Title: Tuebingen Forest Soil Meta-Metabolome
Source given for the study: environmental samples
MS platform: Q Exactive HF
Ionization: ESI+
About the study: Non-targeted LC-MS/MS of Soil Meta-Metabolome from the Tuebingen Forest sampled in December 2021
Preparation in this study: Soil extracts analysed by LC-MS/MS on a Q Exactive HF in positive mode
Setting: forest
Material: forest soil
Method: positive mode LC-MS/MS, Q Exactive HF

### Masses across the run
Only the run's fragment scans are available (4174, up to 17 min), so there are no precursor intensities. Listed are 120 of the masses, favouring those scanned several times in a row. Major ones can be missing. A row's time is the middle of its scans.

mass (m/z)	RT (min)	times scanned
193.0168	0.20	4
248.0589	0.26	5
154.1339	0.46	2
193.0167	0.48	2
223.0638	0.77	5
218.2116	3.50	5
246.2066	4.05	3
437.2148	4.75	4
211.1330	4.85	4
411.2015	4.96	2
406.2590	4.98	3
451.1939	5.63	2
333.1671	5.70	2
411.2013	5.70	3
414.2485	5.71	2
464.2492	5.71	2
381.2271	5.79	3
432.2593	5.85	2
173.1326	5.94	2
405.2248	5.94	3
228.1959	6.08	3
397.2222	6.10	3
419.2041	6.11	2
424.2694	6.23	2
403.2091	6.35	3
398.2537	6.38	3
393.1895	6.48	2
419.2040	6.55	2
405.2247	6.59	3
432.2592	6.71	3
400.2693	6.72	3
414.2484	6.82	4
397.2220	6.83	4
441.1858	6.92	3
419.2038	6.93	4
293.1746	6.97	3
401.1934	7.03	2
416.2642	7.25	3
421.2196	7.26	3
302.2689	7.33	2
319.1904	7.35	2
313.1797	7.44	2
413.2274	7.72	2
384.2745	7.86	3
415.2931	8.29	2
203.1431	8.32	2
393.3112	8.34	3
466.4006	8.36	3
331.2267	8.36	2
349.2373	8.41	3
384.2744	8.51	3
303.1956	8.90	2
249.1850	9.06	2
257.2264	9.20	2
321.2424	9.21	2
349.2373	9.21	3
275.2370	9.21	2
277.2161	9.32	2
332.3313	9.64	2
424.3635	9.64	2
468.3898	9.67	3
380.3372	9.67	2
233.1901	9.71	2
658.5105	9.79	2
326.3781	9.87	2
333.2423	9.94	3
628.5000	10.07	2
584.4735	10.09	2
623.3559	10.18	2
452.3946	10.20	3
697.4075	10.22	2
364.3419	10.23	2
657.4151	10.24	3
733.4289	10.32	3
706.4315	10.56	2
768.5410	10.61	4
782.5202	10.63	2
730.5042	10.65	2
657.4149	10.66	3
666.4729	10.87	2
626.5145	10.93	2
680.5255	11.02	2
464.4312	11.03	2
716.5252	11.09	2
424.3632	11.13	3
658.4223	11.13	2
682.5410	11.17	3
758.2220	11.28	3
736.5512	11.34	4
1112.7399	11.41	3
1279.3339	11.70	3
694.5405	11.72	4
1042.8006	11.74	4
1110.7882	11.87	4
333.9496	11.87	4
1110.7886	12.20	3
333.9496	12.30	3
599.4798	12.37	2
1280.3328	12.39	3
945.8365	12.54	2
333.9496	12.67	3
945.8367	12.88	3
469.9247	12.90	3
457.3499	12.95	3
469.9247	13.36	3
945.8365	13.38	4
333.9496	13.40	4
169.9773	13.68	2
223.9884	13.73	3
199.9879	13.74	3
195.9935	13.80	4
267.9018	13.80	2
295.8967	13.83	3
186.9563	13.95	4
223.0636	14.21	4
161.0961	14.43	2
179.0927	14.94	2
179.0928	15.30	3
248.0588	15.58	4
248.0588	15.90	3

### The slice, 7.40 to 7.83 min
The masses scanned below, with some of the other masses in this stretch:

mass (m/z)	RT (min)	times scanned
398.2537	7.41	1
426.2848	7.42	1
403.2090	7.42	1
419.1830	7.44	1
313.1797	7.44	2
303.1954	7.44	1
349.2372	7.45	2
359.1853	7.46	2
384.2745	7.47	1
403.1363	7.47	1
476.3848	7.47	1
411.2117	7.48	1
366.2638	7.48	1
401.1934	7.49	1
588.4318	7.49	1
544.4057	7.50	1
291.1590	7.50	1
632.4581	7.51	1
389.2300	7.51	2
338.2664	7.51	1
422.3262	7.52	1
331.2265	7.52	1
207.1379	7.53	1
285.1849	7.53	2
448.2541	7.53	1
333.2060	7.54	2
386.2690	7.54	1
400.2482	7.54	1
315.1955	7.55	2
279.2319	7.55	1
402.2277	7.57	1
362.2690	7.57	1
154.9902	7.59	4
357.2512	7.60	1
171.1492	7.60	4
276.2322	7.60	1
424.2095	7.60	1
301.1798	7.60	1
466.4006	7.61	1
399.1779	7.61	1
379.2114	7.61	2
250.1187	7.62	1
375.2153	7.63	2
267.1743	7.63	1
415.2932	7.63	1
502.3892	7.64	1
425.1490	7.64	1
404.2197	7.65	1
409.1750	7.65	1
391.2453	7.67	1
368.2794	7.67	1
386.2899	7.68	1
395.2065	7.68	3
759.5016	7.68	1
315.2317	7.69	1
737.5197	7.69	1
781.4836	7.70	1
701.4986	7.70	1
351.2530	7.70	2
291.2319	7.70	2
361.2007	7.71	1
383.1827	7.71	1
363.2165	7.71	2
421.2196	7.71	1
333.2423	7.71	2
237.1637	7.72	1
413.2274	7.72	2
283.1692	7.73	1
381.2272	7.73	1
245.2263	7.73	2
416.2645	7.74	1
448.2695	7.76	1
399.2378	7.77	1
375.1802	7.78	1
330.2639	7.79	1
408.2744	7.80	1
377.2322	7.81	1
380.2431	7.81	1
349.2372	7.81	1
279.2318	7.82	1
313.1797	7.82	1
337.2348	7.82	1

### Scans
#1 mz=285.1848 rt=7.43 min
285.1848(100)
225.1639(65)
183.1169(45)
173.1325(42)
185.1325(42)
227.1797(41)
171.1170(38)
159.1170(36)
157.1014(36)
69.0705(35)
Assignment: The ion is C19H25O2+. Confidence 0.99.
Peaks: 285.1848 precursor; 227.1797 C17H23+; 225.1639 C17H21+; 185.1325 C14H17+; 183.1169 C14H15+; 173.1325 C13H17+; 171.1170 C13H15+; 159.1170 C12H15+; 157.1014 C12H13+; 69.0705 C5H9+

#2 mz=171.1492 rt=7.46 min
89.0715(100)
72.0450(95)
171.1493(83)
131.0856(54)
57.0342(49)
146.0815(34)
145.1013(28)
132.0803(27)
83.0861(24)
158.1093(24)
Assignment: Ion C9H19N2O+, likely [M+H]+ of C9H18N2O; structure open.

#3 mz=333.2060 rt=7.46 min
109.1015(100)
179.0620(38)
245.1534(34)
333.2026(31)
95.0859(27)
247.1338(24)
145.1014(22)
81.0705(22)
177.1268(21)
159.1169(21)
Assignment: Ion C20H29O4+, likely [M+H]+ of C20H28O4; structure open. Confidence 0.85.
Candidates for C20H28O4 [M+H]+, with the chance of each: Marrubiin, CC1CC2OC(=O)C3(C)CCCC(C)(C23)C1(O)CCc1ccoc1: 0.44; none of these: 0.56
Peaks: 247.1338 C15H19O3+; 245.1534 C16H21O2+; 177.1268 C12H17O+; 159.1169 C12H15+; 145.1014 C11H13+; 109.1015 C8H13+; 95.0859 C7H11+; 81.0705 C6H9+

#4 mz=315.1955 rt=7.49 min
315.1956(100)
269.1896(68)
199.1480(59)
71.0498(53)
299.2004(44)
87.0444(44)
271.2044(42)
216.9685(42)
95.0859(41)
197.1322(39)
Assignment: The ion is C20H27O3+. Confidence 0.99.
Candidates, with the chance of each: CC(C)c1ccc2c(c1)C(=O)CC1C(C)(C(=O)O)CCCC21C as [M+H]+: 0.15; CC(C)c1ccc2c(c1)C(OO)CC1C(C)(C(=O)O)CCCC21C as [M+H-H2O]+: 0.08; CC(C)(O)c1ccc2c(c1)C(O)CC1C(C)(C(=O)O)CCCC21C as [M+H-H2O]+: 0.07; Momilactone A, C=CC1(C)CCC2C(=CC3OC(=O)C4(C)C(=O)CCC2(C)C34)C1 as [M+H]+: 0.05; none of these: 0.65
Peaks: 315.1956 precursor; 269.1896 C19H25O+; 199.1480 C15H19+; 197.1322 C15H17+; 95.0859 C7H11+; 87.0444 C4H7O2+; 71.0498 C4H7O+

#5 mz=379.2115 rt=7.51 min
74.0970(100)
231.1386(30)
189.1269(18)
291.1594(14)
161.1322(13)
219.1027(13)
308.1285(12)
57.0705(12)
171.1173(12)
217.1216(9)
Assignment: Ion formula probably C21H31O6+.

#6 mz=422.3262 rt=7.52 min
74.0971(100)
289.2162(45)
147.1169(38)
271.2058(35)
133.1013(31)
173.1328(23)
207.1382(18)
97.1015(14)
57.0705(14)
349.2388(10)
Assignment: Ion formula probably C25H44NO4+. Confidence 0.62.
Peaks: 349.2388 C21H33O4+; 289.2162 C19H29O2+; 207.1382 C13H19O2+; 173.1328 C13H17+; 147.1169 C11H15+; 97.1015 C7H13+; 74.0971 C4H12N+; 57.0705 C4H9+

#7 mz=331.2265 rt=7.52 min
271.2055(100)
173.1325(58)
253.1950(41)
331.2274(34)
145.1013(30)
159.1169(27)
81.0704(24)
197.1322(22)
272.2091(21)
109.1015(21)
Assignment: The ion is C21H31O3+. Confidence 1.00.
Peaks: 331.2274 precursor; 271.2055 C19H27O+; 253.1950 C19H25+; 197.1322 C15H17+; 173.1325 C13H17+; 159.1169 C12H15+; 145.1013 C11H13+; 109.1015 C8H13+; 81.0704 C6H9+

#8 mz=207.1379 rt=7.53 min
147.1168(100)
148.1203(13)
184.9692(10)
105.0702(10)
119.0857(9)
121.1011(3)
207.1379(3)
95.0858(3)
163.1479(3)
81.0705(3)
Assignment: The ion is C13H19O2+. Confidence 1.00.
Peaks: 207.1379 precursor; 147.1168 C11H15+; 119.0857 C9H11+; 105.0702 C8H9+

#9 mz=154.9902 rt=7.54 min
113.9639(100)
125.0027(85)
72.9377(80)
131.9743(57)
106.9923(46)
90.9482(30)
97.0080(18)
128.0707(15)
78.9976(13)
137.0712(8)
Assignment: Probably not a sample metabolite as such: iron adduct ion, FeC4H7N2O+. Confidence 0.90.

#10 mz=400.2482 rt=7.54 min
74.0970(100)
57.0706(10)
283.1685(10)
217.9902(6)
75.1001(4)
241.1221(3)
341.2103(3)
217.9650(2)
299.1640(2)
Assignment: Low-mass fragments fit 74.0970 C4H12N+. Formula candidates: C24H34NO4+ 0.42.

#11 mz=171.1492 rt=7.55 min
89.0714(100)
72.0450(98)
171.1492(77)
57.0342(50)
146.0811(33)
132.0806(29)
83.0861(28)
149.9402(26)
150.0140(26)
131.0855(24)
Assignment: Ion C9H19N2O+, likely [M+H]+ of C9H18N2O; structure open. Confidence 0.72.
Peaks: 171.1492 precursor; 89.0714 C3H9N2O+; 83.0861 C6H11+; 72.0450 C3H6NO+; 57.0342 C3H5O+

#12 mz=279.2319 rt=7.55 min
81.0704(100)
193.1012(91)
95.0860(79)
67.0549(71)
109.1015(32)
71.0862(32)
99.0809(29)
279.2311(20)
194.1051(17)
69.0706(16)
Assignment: The ion is C18H31O2+. Confidence 1.00. Likely class: Fatty Acyls.
Peaks: 279.2311 precursor; 109.1015 C8H13+; 99.0809 C6H11O+; 95.0860 C7H11+; 81.0704 C6H9+; 71.0862 C5H11+; 69.0706 C5H9+; 67.0549 C5H7+

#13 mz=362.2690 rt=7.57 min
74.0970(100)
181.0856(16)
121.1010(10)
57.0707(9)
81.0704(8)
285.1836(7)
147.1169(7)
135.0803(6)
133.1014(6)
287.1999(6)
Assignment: The ion is C22H36NO3+. Confidence 0.98.
Peaks: 181.0856 C10H13O3+; 147.1169 C11H15+; 135.0803 C9H11O+; 81.0704 C6H9+; 74.0970 C4H12N+; 57.0707 C4H9+

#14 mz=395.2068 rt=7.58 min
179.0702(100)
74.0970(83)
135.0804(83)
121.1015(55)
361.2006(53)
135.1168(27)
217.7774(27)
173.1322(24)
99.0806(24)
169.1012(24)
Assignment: Ion C21H31O7+, likely [M+H]+ of C21H30O7; structure open. Confidence 0.95.
Peaks: 179.0702 C10H11O3+; 173.1322 C13H17+; 169.1012 C13H13+; 135.1168 C10H15+; 135.0804 C9H11O+; 99.0806 C6H11O+

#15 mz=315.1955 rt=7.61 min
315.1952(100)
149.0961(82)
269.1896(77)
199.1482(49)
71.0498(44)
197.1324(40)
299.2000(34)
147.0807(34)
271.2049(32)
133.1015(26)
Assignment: The ion is C20H27O3+. Confidence 1.00.
Candidates, with the chance of each: CC(C)c1ccc2c(c1)C(=O)CC1C(C)(C(=O)O)CCCC21C as [M+H]+: 0.14; CC(C)(O)c1ccc2c(c1)C(O)CC1C(C)(C(=O)O)CCCC21C as [M+H-H2O]+: 0.06; none of these: 0.80
Peaks: 315.1952 precursor; 269.1896 C19H25O+; 199.1482 C15H19+; 197.1324 C15H17+; 149.0961 C10H13O+; 147.0807 C10H11O+; 71.0498 C4H7O+

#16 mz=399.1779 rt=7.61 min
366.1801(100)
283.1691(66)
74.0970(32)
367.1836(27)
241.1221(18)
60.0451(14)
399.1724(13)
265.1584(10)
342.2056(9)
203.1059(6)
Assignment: The ion is C21H28NaO6+. Another ion of the same compound would help confirm this.

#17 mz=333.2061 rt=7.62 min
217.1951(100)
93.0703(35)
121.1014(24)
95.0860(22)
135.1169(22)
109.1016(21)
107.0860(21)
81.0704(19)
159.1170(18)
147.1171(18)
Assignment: Ion C20H29O4+, likely [M+H]+ of C20H28O4; structure open. Confidence 0.87.
Peaks: 217.1951 C16H25+; 159.1170 C12H15+; 147.1171 C11H15+; 135.1169 C10H15+; 109.1016 C8H13+; 107.0860 C8H11+; 95.0860 C7H11+; 93.0703 C7H9+; 81.0704 C6H9+

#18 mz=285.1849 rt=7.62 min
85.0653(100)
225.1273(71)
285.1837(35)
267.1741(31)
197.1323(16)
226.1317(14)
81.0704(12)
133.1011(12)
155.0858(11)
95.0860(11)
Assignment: The ion is C19H25O2+. Confidence 1.00.
Peaks: 285.1837 precursor; 267.1741 C19H23O+; 225.1273 C16H17O+; 197.1323 C15H17+; 155.0858 C12H11+; 95.0860 C7H11+; 85.0653 C5H9O+; 81.0704 C6H9+

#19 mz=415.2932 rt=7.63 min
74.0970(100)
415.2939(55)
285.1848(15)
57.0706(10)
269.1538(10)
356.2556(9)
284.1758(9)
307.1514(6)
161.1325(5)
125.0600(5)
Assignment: Ion formula probably C23H40N2NaO3+. Another ion of the same compound would help confirm this. Confidence 0.76.
Peaks: 415.2939 precursor; 161.1325 C12H17+; 125.0600 C7H9O2+; 74.0970 C4H12N+; 57.0706 C4H9+

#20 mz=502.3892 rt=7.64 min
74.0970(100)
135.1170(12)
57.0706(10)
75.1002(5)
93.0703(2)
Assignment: Ion formula probably C31H52NO4+. Confidence 0.83.
Peaks: 135.1170 C10H15+; 74.0970 C4H12N+; 57.0706 C4H9+

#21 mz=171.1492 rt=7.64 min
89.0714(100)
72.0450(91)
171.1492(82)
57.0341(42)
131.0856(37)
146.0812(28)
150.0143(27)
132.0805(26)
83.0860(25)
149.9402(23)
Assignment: Ion C9H19N2O+, likely [M+H]+ of C9H18N2O; structure open. Confidence 0.93.
Peaks: 171.1492 precursor; 89.0714 C3H9N2O+; 83.0860 C6H11+; 72.0450 C3H6NO+; 57.0341 C3H5O+

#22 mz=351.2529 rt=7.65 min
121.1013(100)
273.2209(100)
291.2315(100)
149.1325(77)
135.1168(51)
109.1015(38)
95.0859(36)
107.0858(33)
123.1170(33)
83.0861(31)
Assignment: The ion is C21H35O4+. Confidence 1.00. Likely class: Prenol lipids.
Peaks: 291.2315 C19H31O2+; 273.2209 C19H29O+; 149.1325 C11H17+; 135.1168 C10H15+; 123.1170 C9H15+; 109.1015 C8H13+; 107.0858 C8H11+; 95.0859 C7H11+; 83.0861 C6H11+

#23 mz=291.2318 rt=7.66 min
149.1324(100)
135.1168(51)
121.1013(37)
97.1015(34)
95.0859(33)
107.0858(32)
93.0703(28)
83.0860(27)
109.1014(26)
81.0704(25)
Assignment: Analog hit: FA 18:3;O | [M+H-H2O]+ | delta +14.0157 | +CH2. 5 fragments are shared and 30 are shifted. Ion formula C19H31O2+. Reads as one more CH2 (methylated form or homolog). The formula is firmer than the structure.
Peaks: 149.1324 C11H17+; 135.1168 C10H15+; 109.1014 C8H13+; 107.0858 C8H11+; 97.1015 C7H13+; 95.0859 C7H11+; 93.0703 C7H9+; 83.0860 C6H11+; 81.0704 C6H9+

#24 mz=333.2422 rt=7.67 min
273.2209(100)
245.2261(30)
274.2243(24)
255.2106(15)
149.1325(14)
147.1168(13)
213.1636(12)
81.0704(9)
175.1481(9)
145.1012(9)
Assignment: The ion is C21H33O3+. Confidence 1.00.
Peaks: 273.2209 C19H29O+; 255.2106 C19H27+; 245.2261 C18H29+; 213.1636 C16H21+; 175.1481 C13H19+; 149.1325 C11H17+; 147.1168 C11H15+; 145.1012 C11H13+; 81.0704 C6H9+

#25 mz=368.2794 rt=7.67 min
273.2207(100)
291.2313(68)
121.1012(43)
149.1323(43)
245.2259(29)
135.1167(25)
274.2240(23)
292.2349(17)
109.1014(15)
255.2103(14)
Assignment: Ion C21H38NO4+, likely [M+NH4]+ of C21H34O4; structure open.

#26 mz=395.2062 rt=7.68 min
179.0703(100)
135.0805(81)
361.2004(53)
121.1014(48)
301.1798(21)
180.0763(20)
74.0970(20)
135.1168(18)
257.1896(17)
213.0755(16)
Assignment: Ion C21H31O7+, likely [M+H]+ of C21H30O7; structure open. Confidence 0.97.
Peaks: 301.1798 C19H25O3+; 257.1896 C18H25O+; 213.0755 C10H13O5+; 179.0703 C10H11O3+; 135.1168 C10H15+; 135.0805 C9H11O+

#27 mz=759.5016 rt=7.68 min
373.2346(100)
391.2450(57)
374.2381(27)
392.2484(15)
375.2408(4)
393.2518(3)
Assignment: The ion is C42H72NaO10+. Another ion of the same compound would help confirm this. Confidence 0.97.
Peaks: 373.2346 C21H34NaO4+

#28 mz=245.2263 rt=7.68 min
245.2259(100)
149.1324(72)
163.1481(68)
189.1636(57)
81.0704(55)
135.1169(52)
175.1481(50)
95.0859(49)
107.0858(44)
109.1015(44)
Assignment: The ion is C18H29+. Confidence 1.00.
Peaks: 245.2259 precursor; 189.1636 C14H21+; 175.1481 C13H19+; 163.1481 C12H19+; 149.1324 C11H17+; 135.1169 C10H15+; 109.1015 C8H13+; 107.0858 C8H11+; 95.0859 C7H11+; 81.0704 C6H9+

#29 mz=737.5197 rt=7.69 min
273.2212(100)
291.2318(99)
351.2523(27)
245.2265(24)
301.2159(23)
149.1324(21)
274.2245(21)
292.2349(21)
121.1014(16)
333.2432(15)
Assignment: The ion is C42H73O10+. Confidence 0.98. Likely class: Prenol lipids.
Peaks: 333.2432 C21H33O3+; 301.2159 C20H29O2+; 291.2318 C19H31O2+; 273.2212 C19H29O+; 245.2265 C18H29+; 149.1324 C11H17+

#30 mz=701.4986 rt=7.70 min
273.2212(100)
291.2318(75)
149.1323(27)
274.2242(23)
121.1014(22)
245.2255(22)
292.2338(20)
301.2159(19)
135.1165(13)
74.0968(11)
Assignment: Comes out with scan 25, and the two masses fit one molecule, C21H34O4, as [M+NH4]+ there and [2M+H]+ here. The ion is then C42H69O8+.
Candidates for C21H34O4 [2M+H]+, with the chance of each: C=C1CCC2C(C)(C(=O)OC)CCCC2(C)C1CCC(C)CC(=O)O: 0.14; none of these: 0.86
Peaks: 301.2159 C20H29O2+; 291.2318 C19H31O2+; 273.2212 C19H29O+; 149.1323 C11H17+; 135.1165 C10H15+

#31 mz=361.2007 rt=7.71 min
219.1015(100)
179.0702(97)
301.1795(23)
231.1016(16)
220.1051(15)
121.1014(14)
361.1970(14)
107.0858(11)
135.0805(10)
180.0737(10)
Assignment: Ion C21H29O5+, likely [M+H]+ of C21H28O5; structure open. Confidence 0.97.
Peaks: 301.1795 C19H25O3+; 231.1016 C14H15O3+; 219.1015 C13H15O3+; 179.0702 C10H11O3+; 135.0805 C9H11O+; 107.0858 C8H11+

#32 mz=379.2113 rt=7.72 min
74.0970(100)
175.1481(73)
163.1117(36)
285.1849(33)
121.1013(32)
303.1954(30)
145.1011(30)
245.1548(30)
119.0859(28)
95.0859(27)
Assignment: Ion C21H31O6+, likely [M+H]+ of C21H30O6; structure open. Confidence 0.83.
Peaks: 303.1954 C19H27O3+; 285.1849 C19H25O2+; 245.1548 C16H21O2+; 175.1481 C13H19+; 163.1117 C11H15O+; 145.1011 C11H13+; 119.0859 C9H11+; 95.0859 C7H11+

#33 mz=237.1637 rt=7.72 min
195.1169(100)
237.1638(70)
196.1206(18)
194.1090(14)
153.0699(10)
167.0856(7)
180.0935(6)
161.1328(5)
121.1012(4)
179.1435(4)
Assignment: The ion is C18H21+. Confidence 0.99.
Peaks: 237.1638 precursor; 195.1169 C15H15+; 194.1090 C15H14+•; 167.0856 C13H11+; 161.1328 C12H17+; 153.0699 C12H9+

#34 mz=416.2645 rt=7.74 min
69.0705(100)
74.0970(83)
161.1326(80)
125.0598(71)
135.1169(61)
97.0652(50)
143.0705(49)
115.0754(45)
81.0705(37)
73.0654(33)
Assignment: The ion is C21H38NO7+. Confidence 0.98.
Peaks: 161.1326 C12H17+; 143.0705 C7H11O3+; 135.1169 C10H15+; 125.0598 C7H9O2+; 115.0754 C6H11O2+; 97.0652 C6H9O+; 81.0705 C6H9+; 73.0654 C4H9O+; 69.0705 C5H9+

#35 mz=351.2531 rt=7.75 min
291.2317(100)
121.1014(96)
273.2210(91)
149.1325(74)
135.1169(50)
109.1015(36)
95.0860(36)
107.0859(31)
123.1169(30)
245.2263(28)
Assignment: The ion is C21H35O4+. Confidence 1.00. Likely class: Prenol lipids.
Peaks: 291.2317 C19H31O2+; 273.2210 C19H29O+; 245.2263 C18H29+; 149.1325 C11H17+; 135.1169 C10H15+; 123.1169 C9H15+; 109.1015 C8H13+; 107.0859 C8H11+; 95.0860 C7H11+

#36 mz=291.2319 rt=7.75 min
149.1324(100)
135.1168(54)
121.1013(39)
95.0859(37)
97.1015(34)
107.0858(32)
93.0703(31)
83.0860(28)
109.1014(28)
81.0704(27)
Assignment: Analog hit: FA 18:3;O | [M+H-H2O]+ | delta +14.0157 | +CH2. (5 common, 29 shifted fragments) Ion formula C19H31O2+. Reads as one more CH2 (methylated form or homolog). Treat the relationship as a lead only.
Peaks: 149.1324 C11H17+; 135.1168 C10H15+; 109.1014 C8H13+; 107.0858 C8H11+; 97.1015 C7H13+; 95.0859 C7H11+; 93.0703 C7H9+; 83.0860 C6H11+; 81.0704 C6H9+

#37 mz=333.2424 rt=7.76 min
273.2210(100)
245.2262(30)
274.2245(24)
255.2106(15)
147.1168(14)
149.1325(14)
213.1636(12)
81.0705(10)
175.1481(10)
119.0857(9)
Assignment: Elutes with scan 25, and the two masses fit one molecule, C21H34O4, as [M+NH4]+ there and [M+H-H2O]+ here. That would make the ion C21H33O3+.
Peaks: 273.2210 C19H29O+; 255.2106 C19H27+; 245.2262 C18H29+; 213.1636 C16H21+; 175.1481 C13H19+; 149.1325 C11H17+; 147.1168 C11H15+; 119.0857 C9H11+; 81.0705 C6H9+

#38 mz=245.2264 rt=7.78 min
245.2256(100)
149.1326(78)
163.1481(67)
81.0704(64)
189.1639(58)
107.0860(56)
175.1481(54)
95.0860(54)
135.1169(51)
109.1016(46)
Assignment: The ion is C18H29+. Confidence 1.00.
Peaks: 245.2256 precursor; 189.1639 C14H21+; 175.1481 C13H19+; 163.1481 C12H19+; 149.1326 C11H17+; 135.1169 C10H15+; 109.1016 C8H13+; 107.0860 C8H11+; 95.0860 C7H11+; 81.0704 C6H9+

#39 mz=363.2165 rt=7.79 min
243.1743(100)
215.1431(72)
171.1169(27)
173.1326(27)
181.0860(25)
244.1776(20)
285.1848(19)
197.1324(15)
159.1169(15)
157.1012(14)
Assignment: Ion C21H31O5+, likely [M+H]+ of C21H30O5; structure open. Confidence 0.85.
Peaks: 285.1848 C19H25O2+; 243.1743 C17H23O+; 215.1431 C15H19O+; 197.1324 C15H17+; 181.0860 C10H13O3+; 173.1326 C13H17+; 171.1169 C13H15+; 159.1169 C12H15+; 157.1012 C12H13+

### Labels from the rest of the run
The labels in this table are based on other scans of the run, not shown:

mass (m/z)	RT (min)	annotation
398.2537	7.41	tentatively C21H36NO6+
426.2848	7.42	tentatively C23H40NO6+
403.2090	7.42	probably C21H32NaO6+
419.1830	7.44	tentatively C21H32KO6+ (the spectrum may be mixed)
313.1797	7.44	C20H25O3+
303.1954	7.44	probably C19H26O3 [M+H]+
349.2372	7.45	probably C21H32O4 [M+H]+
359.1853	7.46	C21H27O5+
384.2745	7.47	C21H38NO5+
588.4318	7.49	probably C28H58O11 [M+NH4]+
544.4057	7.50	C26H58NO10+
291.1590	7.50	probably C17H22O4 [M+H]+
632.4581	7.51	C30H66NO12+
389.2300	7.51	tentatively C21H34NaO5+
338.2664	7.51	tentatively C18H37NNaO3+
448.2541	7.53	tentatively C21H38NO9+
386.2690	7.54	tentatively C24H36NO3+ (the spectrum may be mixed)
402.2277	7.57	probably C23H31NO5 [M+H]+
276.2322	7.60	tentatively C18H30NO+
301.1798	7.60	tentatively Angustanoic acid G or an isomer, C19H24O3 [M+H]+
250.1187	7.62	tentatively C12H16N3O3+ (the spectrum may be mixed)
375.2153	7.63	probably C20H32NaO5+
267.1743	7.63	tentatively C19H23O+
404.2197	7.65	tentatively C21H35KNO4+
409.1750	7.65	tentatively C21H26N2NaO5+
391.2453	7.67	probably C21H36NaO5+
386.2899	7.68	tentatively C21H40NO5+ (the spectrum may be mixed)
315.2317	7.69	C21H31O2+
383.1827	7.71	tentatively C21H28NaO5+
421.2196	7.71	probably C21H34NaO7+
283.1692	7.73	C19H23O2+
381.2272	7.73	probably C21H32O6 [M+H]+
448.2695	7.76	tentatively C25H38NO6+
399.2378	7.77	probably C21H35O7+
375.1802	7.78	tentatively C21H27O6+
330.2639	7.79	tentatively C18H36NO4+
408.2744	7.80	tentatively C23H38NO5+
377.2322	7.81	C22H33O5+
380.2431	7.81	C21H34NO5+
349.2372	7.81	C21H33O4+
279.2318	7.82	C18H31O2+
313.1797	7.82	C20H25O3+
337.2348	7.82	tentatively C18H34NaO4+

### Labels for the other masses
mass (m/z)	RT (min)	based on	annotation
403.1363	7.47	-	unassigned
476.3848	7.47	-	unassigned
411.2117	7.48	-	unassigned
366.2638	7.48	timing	probably [M+NH4]+ of the molecule that gives 349.2372 (C21H32O4)
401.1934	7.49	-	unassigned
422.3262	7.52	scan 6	tentatively C25H44NO4+
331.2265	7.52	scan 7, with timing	probably [M+H-H2O]+ of the molecule that gives 349.2372 (C21H32O4)
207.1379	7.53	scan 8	C13H19O2+
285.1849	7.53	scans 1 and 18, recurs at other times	C19H25O2+ (perhaps background, or a peak's tail)
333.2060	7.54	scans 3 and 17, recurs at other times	probably C20H28O4 [M+H]+ (perhaps background, or a peak's tail)
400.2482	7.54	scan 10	unassigned
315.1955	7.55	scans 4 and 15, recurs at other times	C20H27O3+ (perhaps background, or a peak's tail)
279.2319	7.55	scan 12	C18H31O2+
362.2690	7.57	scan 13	C22H36NO3+
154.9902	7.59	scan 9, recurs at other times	probably an iron adduct ion (perhaps background, or a peak's tail)
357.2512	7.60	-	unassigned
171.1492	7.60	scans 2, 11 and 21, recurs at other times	probably C9H18N2O [M+H]+ (perhaps background, or a peak's tail)
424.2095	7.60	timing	probably [M+Na]+ of the molecule that gives 402.2277 (C23H31NO5)
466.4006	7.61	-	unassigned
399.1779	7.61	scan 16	probably C21H28NaO6+
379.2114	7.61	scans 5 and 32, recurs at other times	probably C21H30O6 [M+H]+ (perhaps background, or a peak's tail)
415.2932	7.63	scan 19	tentatively C23H40N2NaO3+
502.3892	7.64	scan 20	tentatively C31H52NO4+
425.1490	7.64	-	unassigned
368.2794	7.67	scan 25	probably C21H34O4 [M+NH4]+
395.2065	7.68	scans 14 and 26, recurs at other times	probably C21H30O7 [M+H]+ (perhaps background, or a peak's tail)
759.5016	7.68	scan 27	probably C42H72NaO10+
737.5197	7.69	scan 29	C42H73O10+
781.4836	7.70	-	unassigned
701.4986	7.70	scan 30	C42H69O8+
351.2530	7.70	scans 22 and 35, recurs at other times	C21H35O4+ (perhaps background, or a peak's tail)
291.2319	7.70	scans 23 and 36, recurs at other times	C19H31O2+ (perhaps background, or a peak's tail)
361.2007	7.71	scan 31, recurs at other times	probably C21H28O5 [M+H]+ (perhaps background, or a peak's tail)
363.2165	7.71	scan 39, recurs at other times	probably C21H30O5 [M+H]+ (perhaps background, or a peak's tail)
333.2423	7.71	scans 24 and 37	C21H33O3+
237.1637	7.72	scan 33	C18H21+
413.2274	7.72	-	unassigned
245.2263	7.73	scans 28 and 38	C18H29+
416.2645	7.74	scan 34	C21H38NO7+

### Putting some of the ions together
- At 7.45 min, 3 masses probably come from one molecule, C21H32O4: 349.2372 [M+H]+, 366.2638 [M+NH4]+ and 331.2265 [M+H-H2O]+.
- At 7.57 min, 2 masses probably come from one molecule, C23H31NO5: 402.2277 [M+H]+ and 424.2095 [M+Na]+.